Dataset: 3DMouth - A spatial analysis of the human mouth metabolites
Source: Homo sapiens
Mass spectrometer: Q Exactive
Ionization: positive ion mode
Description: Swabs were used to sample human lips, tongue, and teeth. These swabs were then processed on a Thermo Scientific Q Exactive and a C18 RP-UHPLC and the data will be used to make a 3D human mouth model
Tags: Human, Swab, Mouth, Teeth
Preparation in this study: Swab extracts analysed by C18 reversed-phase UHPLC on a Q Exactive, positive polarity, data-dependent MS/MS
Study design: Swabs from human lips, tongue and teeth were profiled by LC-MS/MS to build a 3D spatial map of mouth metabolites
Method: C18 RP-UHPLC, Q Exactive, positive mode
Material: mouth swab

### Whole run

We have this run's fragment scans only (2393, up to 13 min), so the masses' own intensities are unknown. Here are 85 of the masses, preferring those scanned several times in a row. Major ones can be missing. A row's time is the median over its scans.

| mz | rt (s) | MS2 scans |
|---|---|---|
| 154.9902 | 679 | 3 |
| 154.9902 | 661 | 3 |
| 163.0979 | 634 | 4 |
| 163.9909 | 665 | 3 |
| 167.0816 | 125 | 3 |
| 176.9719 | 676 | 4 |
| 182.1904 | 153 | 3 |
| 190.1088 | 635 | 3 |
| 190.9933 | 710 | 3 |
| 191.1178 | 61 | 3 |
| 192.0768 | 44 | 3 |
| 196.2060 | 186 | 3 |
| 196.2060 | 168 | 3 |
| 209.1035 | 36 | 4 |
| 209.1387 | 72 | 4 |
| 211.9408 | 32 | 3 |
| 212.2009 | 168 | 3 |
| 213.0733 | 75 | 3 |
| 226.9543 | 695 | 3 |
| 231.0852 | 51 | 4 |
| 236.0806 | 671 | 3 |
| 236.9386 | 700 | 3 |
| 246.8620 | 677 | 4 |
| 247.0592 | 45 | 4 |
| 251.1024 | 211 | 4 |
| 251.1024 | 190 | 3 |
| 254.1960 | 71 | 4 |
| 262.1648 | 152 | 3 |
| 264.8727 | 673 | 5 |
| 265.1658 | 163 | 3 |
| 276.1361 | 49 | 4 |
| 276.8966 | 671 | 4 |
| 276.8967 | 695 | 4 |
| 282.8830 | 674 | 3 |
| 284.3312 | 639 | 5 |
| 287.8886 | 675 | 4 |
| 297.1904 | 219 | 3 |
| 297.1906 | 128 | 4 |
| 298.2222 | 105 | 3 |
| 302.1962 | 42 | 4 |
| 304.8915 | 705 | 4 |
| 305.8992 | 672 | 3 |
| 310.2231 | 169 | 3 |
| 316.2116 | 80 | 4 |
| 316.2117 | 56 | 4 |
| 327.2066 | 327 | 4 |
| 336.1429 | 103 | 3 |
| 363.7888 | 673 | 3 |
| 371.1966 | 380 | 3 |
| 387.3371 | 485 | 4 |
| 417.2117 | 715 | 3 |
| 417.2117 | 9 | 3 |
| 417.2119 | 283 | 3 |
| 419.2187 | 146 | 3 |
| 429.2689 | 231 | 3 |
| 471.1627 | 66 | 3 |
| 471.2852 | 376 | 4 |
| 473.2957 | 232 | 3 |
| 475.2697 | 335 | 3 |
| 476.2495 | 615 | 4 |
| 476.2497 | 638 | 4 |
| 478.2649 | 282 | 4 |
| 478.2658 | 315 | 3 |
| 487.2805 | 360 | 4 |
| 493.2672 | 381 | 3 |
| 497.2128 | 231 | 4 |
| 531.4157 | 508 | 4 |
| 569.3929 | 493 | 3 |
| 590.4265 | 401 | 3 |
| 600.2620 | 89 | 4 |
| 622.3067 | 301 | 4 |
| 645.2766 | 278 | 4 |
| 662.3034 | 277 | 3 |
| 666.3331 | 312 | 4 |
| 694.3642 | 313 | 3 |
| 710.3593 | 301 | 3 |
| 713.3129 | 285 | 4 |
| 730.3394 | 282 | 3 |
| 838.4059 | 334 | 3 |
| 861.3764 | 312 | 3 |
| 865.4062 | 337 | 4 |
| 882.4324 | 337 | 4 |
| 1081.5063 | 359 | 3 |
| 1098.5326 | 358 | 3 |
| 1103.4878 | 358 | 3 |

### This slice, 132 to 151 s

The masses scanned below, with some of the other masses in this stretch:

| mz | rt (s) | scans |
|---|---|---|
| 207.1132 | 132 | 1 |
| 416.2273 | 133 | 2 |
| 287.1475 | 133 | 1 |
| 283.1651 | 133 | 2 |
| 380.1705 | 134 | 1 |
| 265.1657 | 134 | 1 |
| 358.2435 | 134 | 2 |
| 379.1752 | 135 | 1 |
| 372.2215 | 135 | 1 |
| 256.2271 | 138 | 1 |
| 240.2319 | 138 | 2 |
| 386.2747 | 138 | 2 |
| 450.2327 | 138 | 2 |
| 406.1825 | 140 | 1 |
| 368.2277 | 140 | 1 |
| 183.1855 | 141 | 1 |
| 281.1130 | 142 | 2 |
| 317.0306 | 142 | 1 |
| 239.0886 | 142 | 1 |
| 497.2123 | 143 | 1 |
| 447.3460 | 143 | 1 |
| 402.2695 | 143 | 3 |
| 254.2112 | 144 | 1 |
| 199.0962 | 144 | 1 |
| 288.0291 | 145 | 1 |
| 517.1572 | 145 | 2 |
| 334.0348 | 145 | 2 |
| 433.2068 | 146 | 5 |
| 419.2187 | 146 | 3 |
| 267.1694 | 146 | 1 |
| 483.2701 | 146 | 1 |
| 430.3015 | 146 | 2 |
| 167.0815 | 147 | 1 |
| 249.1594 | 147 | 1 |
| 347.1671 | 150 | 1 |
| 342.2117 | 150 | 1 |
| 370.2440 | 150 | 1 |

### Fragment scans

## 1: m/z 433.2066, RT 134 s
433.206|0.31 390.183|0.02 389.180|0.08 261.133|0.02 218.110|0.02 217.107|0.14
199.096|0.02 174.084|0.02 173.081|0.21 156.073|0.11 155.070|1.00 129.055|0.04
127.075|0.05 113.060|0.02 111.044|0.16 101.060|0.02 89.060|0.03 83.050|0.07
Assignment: [M+H]+ of C20H32O10; best candidate, uncertain: 1,4,7,14,17,20-hexaoxacyclohexacosane-8,13,21,26-tetrone, O=C1CCCCC(=O)OCCOCCOC(=O)CCCCC(=O)OCCOCCO1.
Chance of each structure for C20H32O10 [M+H]+:
  1,4,7,14,17,20-hexaoxacyclohexacosane-8,13,21,26-tetrone, O=C1CCCCC(=O)OCCOCCOC(=O)CCCCC(=O)OCCOCCO1, p=0.67
  other, p=0.33

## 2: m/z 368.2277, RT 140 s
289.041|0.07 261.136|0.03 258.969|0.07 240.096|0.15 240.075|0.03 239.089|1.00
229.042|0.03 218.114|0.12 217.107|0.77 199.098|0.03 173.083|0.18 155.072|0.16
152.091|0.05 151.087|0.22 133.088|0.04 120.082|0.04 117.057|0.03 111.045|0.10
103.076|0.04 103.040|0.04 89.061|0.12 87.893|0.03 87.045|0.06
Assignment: Fragments with one fitting formula: 89.061 C4H9O2+, 87.045 C4H7O2+. No formula scored well. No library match.

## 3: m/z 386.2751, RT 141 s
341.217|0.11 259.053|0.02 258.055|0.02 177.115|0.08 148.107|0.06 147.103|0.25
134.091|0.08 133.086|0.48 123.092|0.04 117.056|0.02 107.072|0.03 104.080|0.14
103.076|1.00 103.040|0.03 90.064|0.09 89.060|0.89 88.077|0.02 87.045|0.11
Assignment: Losses from the precursor: C2H7N to 341.217. Fragments: 147.103 C7H15O3+, 103.076 C5H11O2+, 89.060 C4H9O2+. Ion formula probably C17H40NO8+.

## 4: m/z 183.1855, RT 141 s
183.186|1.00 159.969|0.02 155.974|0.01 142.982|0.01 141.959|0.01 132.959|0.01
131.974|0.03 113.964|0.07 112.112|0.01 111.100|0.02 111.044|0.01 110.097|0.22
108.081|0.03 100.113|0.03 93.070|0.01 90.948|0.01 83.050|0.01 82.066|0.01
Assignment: Assigned ions: 112.112 C7H14N+, 110.097 C7H12N+, 100.113 C6H14N+, 93.070 C7H9+. Likely formula C11H22N2 ([M+H]+, ion C11H23N2+).

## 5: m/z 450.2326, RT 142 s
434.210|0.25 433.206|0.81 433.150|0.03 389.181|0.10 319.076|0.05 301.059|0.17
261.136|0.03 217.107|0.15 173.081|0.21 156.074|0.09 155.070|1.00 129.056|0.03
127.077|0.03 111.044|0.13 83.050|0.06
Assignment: Losses from the precursor: NH3 to 433.206. Likely 1,4,7,14,17,20-hexaoxacyclohexacosane-8,13,21,26-tetrone, O=C1CCCCC(=O)OCCOCCOC(=O)CCCCC(=O)OCCOCCO1 (C20H32O10, [M+NH4]+).
Chance of each structure for C20H32O10 [M+NH4]+:
  1,4,7,14,17,20-hexaoxacyclohexacosane-8,13,21,26-tetrone, O=C1CCCCC(=O)OCCOCCOC(=O)CCCCC(=O)OCCOCCO1, p=0.73
  other, p=0.27

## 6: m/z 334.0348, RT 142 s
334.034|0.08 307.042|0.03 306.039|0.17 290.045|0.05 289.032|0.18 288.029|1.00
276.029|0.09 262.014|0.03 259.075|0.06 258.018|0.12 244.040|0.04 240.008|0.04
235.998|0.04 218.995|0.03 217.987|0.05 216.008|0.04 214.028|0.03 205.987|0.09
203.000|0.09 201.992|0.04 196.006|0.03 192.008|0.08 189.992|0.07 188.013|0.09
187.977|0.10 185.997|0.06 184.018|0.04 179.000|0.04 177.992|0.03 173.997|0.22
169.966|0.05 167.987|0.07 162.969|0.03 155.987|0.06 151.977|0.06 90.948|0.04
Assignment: Likely iron adduct ion: FeC11H18O8+.

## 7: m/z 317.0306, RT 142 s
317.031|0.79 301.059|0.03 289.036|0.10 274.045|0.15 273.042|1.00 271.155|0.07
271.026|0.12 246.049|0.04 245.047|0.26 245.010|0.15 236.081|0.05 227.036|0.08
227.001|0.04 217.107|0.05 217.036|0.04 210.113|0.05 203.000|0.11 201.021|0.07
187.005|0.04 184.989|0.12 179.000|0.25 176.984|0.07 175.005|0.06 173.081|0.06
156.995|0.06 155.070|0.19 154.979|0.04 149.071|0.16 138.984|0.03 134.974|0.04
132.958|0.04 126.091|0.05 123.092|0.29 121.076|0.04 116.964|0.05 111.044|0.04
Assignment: Losses from the precursor: CO to 289.036, CO2 to 273.042, CH2O2 to 271.026, C5H8O4 to 184.989. Formula candidates: C9H15KN2O6P+, score 0.10. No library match.

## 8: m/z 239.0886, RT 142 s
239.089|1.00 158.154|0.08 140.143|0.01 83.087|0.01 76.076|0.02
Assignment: Ion formula C10H16NaO5+; adduct and structure open. Another ion of the same compound would help confirm this.

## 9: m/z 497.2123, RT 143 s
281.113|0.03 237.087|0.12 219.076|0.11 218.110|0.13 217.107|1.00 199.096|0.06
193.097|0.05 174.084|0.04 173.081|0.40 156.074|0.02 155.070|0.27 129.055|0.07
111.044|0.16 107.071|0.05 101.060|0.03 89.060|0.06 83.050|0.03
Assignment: Likely magnesium adduct ion: MgC17H37N4O9S+. A better scan would help confirm this.

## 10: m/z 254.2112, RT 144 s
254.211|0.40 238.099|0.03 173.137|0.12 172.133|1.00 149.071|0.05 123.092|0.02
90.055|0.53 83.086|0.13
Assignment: Ion formula probably C15H28NO2+.

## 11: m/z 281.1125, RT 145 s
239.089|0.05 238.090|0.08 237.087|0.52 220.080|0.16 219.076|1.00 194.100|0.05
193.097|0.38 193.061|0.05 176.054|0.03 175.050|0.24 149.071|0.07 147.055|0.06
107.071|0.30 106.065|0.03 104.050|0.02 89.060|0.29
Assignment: Fragments with one fitting formula: 107.071 C4H11O3+, 89.060 C4H9O2+. Possible markers: 89.060 (polyethylene glycol unit). No formula scored well. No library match.

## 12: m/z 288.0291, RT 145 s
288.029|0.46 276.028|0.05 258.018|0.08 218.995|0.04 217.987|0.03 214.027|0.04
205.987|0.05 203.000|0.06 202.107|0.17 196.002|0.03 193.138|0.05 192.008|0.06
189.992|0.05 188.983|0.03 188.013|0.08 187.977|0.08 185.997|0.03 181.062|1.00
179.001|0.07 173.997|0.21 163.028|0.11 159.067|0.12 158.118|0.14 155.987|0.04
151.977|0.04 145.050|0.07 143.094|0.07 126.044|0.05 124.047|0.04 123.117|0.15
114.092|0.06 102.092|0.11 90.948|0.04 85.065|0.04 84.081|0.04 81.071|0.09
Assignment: Fragments with one fitting formula: 81.071 C6H9+. Formula candidates: C11H12Cl2N3O2+, score 0.08. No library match.

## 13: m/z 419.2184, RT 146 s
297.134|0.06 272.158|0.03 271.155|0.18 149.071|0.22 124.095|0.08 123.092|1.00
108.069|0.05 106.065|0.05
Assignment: Tentatively Cc1ccc(NC(=O)NC(C)c2ccccn2)cc1NC(=O)NC(C)c1ccccn1 or a related isomer (C23H26N6O2, [M+H]+).

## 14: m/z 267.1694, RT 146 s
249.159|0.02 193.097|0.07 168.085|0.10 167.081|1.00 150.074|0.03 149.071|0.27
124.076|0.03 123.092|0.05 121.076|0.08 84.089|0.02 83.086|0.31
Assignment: Assigned product ions: 193.097 C10H13N2O2+, 167.081 C8H11N2O2+, 149.071 C8H9N2O+, 123.092 C7H11N2+, 121.076 C7H9N2+, 83.086 C6H11+. Ion formula probably C14H23N2O3+.

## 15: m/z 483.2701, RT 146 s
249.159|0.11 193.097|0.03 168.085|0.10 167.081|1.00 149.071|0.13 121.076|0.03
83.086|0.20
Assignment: Fragments with one fitting formula: 83.086 C6H11+. No formula scored well. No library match.

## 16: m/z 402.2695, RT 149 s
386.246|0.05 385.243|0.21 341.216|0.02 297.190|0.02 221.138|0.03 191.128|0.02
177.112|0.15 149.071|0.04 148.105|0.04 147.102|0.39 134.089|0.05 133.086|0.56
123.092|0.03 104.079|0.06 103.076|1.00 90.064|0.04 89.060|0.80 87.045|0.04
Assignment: Losses from the precursor: NH3 to 385.243. Peaks explained: 385.243 C17H37O9+, 177.112 C8H17O4+, 147.102 C7H15O3+, 103.076 C5H11O2+, 89.060 C4H9O2+. Likely COCCOCCOCCOCCOCCOCCOCCOCCO (C17H36O9, [M+NH4]+).
Chance of each structure for C17H36O9 [M+NH4]+:
  COCCOCCOCCOCCOCCOCCOCCOCCO, p=0.77
  other, p=0.23

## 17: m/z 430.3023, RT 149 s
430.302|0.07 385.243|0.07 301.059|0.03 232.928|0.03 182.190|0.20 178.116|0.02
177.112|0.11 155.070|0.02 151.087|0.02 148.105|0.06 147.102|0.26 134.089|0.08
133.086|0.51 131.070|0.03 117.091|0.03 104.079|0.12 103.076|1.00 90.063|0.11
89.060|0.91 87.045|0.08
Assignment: Fragments with one fitting formula: 89.060 C4H9O2+, 87.045 C4H7O2+. Possible markers: 89.060 (polyethylene glycol unit). No formula scored well. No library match.

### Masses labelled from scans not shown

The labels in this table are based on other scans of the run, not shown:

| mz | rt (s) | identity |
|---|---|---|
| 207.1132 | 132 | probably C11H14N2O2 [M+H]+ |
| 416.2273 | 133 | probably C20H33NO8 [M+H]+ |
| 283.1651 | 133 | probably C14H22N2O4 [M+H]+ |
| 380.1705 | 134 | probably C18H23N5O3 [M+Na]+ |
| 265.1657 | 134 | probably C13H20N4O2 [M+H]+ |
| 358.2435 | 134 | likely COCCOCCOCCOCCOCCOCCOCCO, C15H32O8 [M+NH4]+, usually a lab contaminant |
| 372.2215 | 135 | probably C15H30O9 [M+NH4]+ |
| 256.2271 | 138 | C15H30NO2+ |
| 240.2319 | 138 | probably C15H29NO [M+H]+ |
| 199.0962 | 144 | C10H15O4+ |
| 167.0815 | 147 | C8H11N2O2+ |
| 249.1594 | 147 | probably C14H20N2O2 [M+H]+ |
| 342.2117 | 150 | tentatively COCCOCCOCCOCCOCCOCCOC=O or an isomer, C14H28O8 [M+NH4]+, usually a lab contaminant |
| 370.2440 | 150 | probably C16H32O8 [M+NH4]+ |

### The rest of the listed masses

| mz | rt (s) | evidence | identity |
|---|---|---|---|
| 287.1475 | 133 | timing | probably [M+Na]+ of the molecule that gives 265.1657 (C13H20N4O2) |
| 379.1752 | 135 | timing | probably [M+K]+ of the molecule that gives 358.2435 (likely COCCOCCOCCOCCOCCOCCOCCO), usually a lab contaminant |
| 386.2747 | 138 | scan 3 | tentatively C17H40NO8+, in a PEG-type series, so probably a contaminant |
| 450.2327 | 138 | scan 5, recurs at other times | likely 1,4,7,14,17,20-hexaoxacyclohexacosane-8,13,21,26-tetrone, C20H32O10 [M+NH4]+, usually a lab contaminant (perhaps background, or a peak's tail) |
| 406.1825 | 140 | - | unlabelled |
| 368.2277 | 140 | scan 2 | unlabelled |
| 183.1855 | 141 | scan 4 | probably C11H22N2 [M+H]+ |
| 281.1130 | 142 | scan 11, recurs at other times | unlabelled (perhaps background, or a peak's tail) |
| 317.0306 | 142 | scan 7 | unlabelled |
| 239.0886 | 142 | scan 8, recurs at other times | probably C10H16NaO5+ (perhaps background, or a peak's tail) |
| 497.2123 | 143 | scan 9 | probably a magnesium adduct ion |
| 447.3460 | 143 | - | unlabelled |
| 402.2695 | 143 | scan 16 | likely COCCOCCOCCOCCOCCOCCOCCOCCO, C17H36O9 [M+NH4]+, usually a lab contaminant |
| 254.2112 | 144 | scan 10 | tentatively C15H28NO2+ |
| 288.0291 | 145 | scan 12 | unlabelled |
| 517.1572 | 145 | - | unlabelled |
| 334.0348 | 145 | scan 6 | probably an iron adduct ion |
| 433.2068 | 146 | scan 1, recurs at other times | tentatively 1,4,7,14,17,20-hexaoxacyclohexacosane-8,13,21,26-tetrone, C20H32O10 [M+H]+, usually a lab contaminant (perhaps background, or a peak's tail) |
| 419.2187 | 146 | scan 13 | tentatively Cc1ccc(NC(=O)NC(C)c2ccccn2)cc1NC(=O)NC(C)c1ccccn1 or an isomer, C23H26N6O2 [M+H]+ |
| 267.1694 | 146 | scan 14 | tentatively C14H23N2O3+ |
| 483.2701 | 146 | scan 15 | unlabelled |
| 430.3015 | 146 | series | probably an ethoxylated polymer, one of a series with steps of C2H4O |
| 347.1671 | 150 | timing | probably [M+Na]+ of the molecule that gives 342.2117 (tentatively COCCOCCOCCOCCOCCOCCOC=O or an isomer), usually a lab contaminant |

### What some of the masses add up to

- At 134 s, 2 masses probably come from one molecule, C13H20N4O2: 265.1657 [M+H]+ and 287.1475 [M+Na]+.
- At 134 s, 2 masses probably come from one molecule, likely COCCOCCOCCOCCOCCOCCOCCO (C15H32O8), usually a lab contaminant: 358.2435 [M+NH4]+ and 379.1752 [M+K]+.
- At 150 s, 2 masses probably come from one molecule, tentatively COCCOCCOCCOCCOCCOCCOC=O or an isomer (C14H28O8), usually a lab contaminant: 342.2117 [M+NH4]+ and 347.1671 [M+Na]+.